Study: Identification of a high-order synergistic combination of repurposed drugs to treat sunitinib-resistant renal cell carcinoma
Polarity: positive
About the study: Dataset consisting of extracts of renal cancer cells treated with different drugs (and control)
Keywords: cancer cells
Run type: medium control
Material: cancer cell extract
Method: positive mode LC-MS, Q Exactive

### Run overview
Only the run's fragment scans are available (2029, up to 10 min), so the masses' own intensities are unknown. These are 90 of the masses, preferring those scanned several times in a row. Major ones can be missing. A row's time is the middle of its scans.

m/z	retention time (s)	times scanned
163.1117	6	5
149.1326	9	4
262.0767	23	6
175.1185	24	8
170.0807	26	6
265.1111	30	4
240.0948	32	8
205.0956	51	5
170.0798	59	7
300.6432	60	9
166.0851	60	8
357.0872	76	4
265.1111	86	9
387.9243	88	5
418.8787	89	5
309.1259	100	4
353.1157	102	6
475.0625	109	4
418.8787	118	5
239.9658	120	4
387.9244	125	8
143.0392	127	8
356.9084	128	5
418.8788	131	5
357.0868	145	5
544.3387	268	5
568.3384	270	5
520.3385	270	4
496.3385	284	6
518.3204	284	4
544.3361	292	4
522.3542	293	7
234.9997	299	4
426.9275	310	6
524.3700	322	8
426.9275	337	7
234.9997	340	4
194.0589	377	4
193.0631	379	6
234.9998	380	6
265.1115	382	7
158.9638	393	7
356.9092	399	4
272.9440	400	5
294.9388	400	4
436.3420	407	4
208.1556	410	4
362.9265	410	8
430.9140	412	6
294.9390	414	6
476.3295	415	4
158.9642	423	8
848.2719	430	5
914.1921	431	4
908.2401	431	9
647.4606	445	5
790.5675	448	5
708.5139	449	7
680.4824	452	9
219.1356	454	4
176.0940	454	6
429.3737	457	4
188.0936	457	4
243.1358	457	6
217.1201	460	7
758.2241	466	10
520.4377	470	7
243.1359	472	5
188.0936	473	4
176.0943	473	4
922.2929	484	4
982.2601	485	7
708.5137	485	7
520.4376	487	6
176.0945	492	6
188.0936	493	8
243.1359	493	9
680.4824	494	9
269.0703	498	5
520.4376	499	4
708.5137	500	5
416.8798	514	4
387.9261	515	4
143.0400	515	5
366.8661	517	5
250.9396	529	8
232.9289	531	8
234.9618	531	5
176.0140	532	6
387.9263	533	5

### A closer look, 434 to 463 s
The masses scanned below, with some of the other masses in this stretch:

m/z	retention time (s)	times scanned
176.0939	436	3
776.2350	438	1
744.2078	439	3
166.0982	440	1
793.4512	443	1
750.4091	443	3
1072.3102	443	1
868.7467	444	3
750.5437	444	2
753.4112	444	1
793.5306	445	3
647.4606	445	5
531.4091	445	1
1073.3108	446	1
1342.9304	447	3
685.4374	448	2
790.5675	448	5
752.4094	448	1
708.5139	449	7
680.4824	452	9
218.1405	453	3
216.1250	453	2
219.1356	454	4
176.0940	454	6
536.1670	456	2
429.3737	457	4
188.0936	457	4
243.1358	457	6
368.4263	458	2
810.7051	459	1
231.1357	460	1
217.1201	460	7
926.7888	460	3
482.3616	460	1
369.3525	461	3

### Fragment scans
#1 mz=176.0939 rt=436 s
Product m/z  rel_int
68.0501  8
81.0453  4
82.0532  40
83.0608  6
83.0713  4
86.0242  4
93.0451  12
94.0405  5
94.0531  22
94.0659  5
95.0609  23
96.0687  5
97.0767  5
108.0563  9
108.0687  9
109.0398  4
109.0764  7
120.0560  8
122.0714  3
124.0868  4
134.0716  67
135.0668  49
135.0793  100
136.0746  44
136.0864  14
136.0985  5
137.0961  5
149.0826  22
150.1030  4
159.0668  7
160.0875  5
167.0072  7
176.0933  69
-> Losses from the precursor: HCN to 149.0826. Fragments with one fitting formula: 109.0764 C6H9N2+, 93.0451 C5H5N2+, 83.0608 C4H7N2+. Formula: undetermined. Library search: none.

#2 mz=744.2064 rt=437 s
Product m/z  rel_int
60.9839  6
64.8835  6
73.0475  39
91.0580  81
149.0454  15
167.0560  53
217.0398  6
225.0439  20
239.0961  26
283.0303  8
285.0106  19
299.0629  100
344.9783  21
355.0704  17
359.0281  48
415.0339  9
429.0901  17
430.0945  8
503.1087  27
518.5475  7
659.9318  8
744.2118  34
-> Reads as siloxane background ion.

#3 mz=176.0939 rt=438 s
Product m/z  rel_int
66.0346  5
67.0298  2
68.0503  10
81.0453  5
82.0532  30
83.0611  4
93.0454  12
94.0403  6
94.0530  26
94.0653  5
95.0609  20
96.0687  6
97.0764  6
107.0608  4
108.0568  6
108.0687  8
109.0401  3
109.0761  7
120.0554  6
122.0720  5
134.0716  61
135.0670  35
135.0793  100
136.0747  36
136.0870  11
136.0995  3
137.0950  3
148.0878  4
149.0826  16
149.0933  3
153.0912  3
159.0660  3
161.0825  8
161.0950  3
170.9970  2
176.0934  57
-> Losses from the precursor: HCN to 149.0826. Fragments with one fitting formula: 120.0554 C6H6N3+, 109.0761 C6H9N2+, 97.0764 C5H9N2+. Formula: undetermined. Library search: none.

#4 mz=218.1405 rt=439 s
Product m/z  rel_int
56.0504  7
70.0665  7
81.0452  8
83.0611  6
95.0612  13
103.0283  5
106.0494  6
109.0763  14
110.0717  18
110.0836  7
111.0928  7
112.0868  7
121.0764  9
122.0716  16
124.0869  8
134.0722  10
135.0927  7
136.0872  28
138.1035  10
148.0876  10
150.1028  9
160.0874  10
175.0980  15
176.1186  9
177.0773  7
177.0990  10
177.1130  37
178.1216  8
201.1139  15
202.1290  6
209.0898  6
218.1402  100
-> Ion formula probably C11H16N5+. The call may need more than this one scan.
Assigned peaks:
- 218.1402 precursor
- 201.1139 C11H13N4+ loss of NH3
- 178.1216 C9H14N4+•
- 176.1186 C10H14N3+ loss of CH2N2
- 175.0980 C9H11N4+ loss of C2H5N
- 160.0874 C9H10N3+ loss of C2H6N2
- 150.1028 C8H12N3+ loss of C3H4N2
- 148.0876 C8H10N3+ loss of C3H6N2
- 136.0872 C7H10N3+ loss of C4H6N2
- 124.0869 C6H10N3+ loss of C5H6N2
- 122.0716 C6H8N3+ loss of C5H8N2
- 121.0764 C7H9N2+ loss of C4H7N3
- 112.0868 C5H10N3+
- 110.0717 C5H8N3+
- 109.0763 C6H9N2+
- 83.0611 C4H7N2+
- 81.0452 C4H5N2+

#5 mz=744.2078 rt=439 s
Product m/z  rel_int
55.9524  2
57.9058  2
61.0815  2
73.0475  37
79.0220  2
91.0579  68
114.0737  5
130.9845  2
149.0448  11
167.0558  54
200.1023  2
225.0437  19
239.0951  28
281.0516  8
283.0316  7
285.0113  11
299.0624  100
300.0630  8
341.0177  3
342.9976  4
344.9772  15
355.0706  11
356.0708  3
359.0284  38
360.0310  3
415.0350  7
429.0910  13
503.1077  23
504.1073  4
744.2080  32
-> Reads as siloxane background ion.

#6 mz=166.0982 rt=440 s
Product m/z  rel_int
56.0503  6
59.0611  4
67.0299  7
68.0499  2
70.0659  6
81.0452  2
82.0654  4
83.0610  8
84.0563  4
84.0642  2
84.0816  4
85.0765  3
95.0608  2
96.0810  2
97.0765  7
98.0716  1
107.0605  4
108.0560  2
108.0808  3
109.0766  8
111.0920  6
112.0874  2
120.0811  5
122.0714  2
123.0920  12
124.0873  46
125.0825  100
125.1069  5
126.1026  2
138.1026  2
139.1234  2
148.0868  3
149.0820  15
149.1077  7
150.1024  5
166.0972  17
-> Losses from the precursor: C2H2O to 124.0873, HNCO to 123.0920. Fragments with one fitting formula: 123.0920 C7H11N2+, 120.0811 C8H10N+, 111.0920 C6H11N2+. Formula: undetermined. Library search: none.

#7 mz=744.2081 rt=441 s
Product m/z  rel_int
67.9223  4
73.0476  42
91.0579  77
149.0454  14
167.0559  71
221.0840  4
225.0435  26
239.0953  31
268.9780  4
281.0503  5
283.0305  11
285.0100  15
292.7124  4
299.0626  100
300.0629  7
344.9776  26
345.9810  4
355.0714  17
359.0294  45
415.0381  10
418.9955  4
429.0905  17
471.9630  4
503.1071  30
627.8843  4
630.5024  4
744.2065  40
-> Reads as siloxane background ion.

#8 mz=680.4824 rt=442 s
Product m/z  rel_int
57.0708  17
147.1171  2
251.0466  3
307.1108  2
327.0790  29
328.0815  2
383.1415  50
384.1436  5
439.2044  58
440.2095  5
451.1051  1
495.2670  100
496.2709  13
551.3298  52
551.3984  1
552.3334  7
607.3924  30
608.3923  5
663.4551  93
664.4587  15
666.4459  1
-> Composition C42H67NO4P+; not identified further.

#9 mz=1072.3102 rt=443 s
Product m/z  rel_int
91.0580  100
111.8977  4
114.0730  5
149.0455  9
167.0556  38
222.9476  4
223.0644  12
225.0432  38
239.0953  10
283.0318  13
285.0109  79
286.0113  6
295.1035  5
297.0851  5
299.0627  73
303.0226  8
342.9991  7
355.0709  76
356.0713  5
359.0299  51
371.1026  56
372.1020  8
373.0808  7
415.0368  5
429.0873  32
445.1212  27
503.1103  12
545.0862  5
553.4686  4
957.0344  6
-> Reads as siloxane background ion.

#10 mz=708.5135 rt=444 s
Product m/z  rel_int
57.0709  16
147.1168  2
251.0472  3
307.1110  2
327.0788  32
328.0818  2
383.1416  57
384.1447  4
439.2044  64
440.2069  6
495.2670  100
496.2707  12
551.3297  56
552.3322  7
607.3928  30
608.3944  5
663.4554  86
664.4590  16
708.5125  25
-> Losses from the precursor: C2H7N to 663.4554. Tentative formulas, best first: C35H76NNaO9P+ 0.12. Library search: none.

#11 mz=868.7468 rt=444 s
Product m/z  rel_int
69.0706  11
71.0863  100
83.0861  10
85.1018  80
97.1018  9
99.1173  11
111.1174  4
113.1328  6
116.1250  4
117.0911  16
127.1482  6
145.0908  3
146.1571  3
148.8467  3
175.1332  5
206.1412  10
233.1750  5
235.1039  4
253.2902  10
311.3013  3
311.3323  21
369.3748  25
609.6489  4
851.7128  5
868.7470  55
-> Fragments with one fitting formula: 127.1482 C9H19+, 117.0911 C6H13O2+, 113.1328 C8H17+. Formula: undetermined. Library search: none.

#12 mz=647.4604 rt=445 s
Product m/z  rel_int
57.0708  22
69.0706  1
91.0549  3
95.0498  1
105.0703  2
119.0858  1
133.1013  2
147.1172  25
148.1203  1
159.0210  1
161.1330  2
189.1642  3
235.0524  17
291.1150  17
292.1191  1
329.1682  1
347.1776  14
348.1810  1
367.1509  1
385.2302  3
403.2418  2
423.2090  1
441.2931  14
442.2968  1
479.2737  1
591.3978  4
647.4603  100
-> Tentatively Irgafos 168, CC(C)(C)c1ccc(OP(Oc2ccc(C(C)(C)C)cc2C(C)(C)C)Oc2ccc(C(C)(C)C)cc2C(C)(C)C)c(C(C)(C)C)c1 (C42H63O3P, [M+H]+).
Chance of each structure for C42H63O3P [M+H]+:
- 0.51 Irgafos 168, CC(C)(C)c1ccc(OP(Oc2ccc(C(C)(C)C)cc2C(C)(C)C)Oc2ccc(C(C)(C)C)cc2C(C)(C)C)c(C(C)(C)C)c1
- 0.07 tris(3,5-ditert-butylphenyl) phosphite, CC(C)(C)c1cc(OP(Oc2cc(C(C)(C)C)cc(C(C)(C)C)c2)Oc2cc(C(C)(C)C)cc(C(C)(C)C)c2)cc(C(C)(C)C)c1
- 0.42 something else
Assigned peaks:
- 647.4603 precursor
- 423.2090 C26H32O3P+
- 291.1150 C16H20O3P+
- 235.0524 C12H12O3P+
- 189.1642 C14H21+
- 161.1330 C12H17+
- 159.0210 C6H8O3P+
- 147.1172 C11H15+
- 133.1013 C10H13+
- 119.0858 C9H11+
- 105.0703 C8H9+
- 91.0549 C7H7+

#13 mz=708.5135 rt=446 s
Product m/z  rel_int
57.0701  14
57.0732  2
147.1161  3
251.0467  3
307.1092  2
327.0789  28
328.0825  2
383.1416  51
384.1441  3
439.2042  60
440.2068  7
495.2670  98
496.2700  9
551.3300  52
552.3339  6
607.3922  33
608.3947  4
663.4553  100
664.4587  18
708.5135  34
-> Losses from the precursor: C2H7N to 663.4553. Fragments with one fitting formula: 57.0701 C4H9+. Formula: undetermined. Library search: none.

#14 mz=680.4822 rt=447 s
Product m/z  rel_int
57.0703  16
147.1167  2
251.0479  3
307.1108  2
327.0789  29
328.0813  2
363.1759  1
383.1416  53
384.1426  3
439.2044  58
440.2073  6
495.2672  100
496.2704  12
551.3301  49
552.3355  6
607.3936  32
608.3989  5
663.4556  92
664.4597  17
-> Composition C42H67NO4P+; not identified further.

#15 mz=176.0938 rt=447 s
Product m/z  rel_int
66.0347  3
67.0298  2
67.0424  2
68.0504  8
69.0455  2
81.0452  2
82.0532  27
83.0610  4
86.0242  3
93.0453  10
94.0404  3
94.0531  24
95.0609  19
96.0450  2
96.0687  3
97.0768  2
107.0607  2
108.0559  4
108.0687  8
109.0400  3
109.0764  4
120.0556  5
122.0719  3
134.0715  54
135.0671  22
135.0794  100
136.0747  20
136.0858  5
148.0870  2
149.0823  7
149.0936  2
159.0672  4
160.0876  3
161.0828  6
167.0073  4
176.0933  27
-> Fragments with one fitting formula: 149.0823 C7H9N4+, 120.0556 C6H6N3+. Formula: undetermined. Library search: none.

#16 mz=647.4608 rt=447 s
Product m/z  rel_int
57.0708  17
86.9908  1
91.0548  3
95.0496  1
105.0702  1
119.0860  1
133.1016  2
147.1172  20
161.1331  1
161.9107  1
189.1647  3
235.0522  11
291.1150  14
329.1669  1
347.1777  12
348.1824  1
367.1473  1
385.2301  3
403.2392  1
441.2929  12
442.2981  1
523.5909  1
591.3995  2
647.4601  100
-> Tentatively Irgafos 168, CC(C)(C)c1ccc(OP(Oc2ccc(C(C)(C)C)cc2C(C)(C)C)Oc2ccc(C(C)(C)C)cc2C(C)(C)C)c(C(C)(C)C)c1 (C42H63O3P, [M+H]+).
Chance of each structure for C42H63O3P [M+H]+:
- 0.51 Irgafos 168, CC(C)(C)c1ccc(OP(Oc2ccc(C(C)(C)C)cc2C(C)(C)C)Oc2ccc(C(C)(C)C)cc2C(C)(C)C)c(C(C)(C)C)c1
- 0.07 tris(3,5-ditert-butylphenyl) phosphite, CC(C)(C)c1cc(OP(Oc2cc(C(C)(C)C)cc(C(C)(C)C)c2)Oc2cc(C(C)(C)C)cc(C(C)(C)C)c2)cc(C(C)(C)C)c1
- 0.42 something else
Assigned peaks:
- 647.4601 precursor
- 403.2392 C24H36O3P+
- 291.1150 C16H20O3P+
- 235.0522 C12H12O3P+
- 161.1331 C12H17+
- 147.1172 C11H15+
- 133.1016 C10H13+
- 119.0860 C9H11+
- 105.0702 C8H9+
- 91.0548 C7H7+

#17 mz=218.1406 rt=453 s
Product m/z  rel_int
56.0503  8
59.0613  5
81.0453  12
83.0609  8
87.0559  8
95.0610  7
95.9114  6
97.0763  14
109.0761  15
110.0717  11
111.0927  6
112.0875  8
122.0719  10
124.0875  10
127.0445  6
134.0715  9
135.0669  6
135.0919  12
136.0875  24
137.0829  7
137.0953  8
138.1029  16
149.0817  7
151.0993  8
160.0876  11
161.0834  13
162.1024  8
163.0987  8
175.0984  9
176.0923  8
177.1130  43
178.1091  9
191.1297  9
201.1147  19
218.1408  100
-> Ion formula probably C11H16N5+.
Assigned peaks:
- 218.1408 precursor
- 191.1297 C10H15N4+ loss of HCN
- 178.1091 C8H12N5+ loss of C3H4
- 176.0923 C8H10N5+ loss of C3H6
- 175.0984 C9H11N4+ loss of C2H5N
- 162.1024 C9H12N3+ loss of C2H4N2
- 149.0817 C7H9N4+ loss of C4H7N
- 138.1029 C7H12N3+ loss of C4H4N2
- 137.0953 C7H11N3+•
- 137.0829 C6H9N4+ loss of C5H7N
- 136.0875 C7H10N3+ loss of C4H6N2
- 135.0919 C8H11N2+ loss of C3H5N3
- 135.0669 C6H7N4+ loss of C5H9N
- 134.0715 C7H8N3+ loss of C4H8N2
- 124.0875 C6H10N3+ loss of C5H6N2
- 122.0719 C6H8N3+ loss of C5H8N2
- 112.0875 C5H10N3+
- 110.0717 C5H8N3+
- 109.0761 C6H9N2+
- 97.0763 C5H9N2+
- 95.0610 C5H7N2+
- 83.0609 C4H7N2+
- 81.0453 C4H5N2+
- 56.0503 C3H6N+

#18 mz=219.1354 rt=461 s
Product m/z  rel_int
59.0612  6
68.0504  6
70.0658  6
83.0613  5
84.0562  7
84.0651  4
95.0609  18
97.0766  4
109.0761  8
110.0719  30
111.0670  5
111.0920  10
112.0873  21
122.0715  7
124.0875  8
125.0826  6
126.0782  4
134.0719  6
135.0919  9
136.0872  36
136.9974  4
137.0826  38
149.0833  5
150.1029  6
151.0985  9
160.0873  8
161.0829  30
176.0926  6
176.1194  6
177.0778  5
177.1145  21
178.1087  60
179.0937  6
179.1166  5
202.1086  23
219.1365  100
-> Possibly a dimer of the ion at 110.0719. Losses from the precursor: NH3 to 202.1086. Fragments with one fitting formula: 111.0920 C6H11N2+. Formula: undetermined. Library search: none.

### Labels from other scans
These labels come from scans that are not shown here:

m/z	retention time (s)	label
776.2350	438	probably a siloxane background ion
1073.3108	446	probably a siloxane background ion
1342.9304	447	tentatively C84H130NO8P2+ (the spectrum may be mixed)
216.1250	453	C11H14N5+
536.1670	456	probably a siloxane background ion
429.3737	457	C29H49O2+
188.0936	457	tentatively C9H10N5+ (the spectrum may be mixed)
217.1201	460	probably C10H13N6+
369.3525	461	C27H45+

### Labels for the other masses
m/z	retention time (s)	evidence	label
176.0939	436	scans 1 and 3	unknown
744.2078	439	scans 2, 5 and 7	probably a siloxane background ion
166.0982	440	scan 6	unknown
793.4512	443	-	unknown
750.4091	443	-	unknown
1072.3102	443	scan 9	probably a siloxane background ion
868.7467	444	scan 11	unknown
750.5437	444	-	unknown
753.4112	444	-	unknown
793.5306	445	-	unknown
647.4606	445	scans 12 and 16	tentatively Irgafos 168, C42H63O3P [M+H]+, usually a lab contaminant
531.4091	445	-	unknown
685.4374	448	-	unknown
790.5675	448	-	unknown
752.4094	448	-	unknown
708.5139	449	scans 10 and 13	unknown
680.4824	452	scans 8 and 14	probably C42H67NO4P+
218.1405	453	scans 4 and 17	tentatively C11H16N5+
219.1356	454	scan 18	unknown
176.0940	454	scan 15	unknown
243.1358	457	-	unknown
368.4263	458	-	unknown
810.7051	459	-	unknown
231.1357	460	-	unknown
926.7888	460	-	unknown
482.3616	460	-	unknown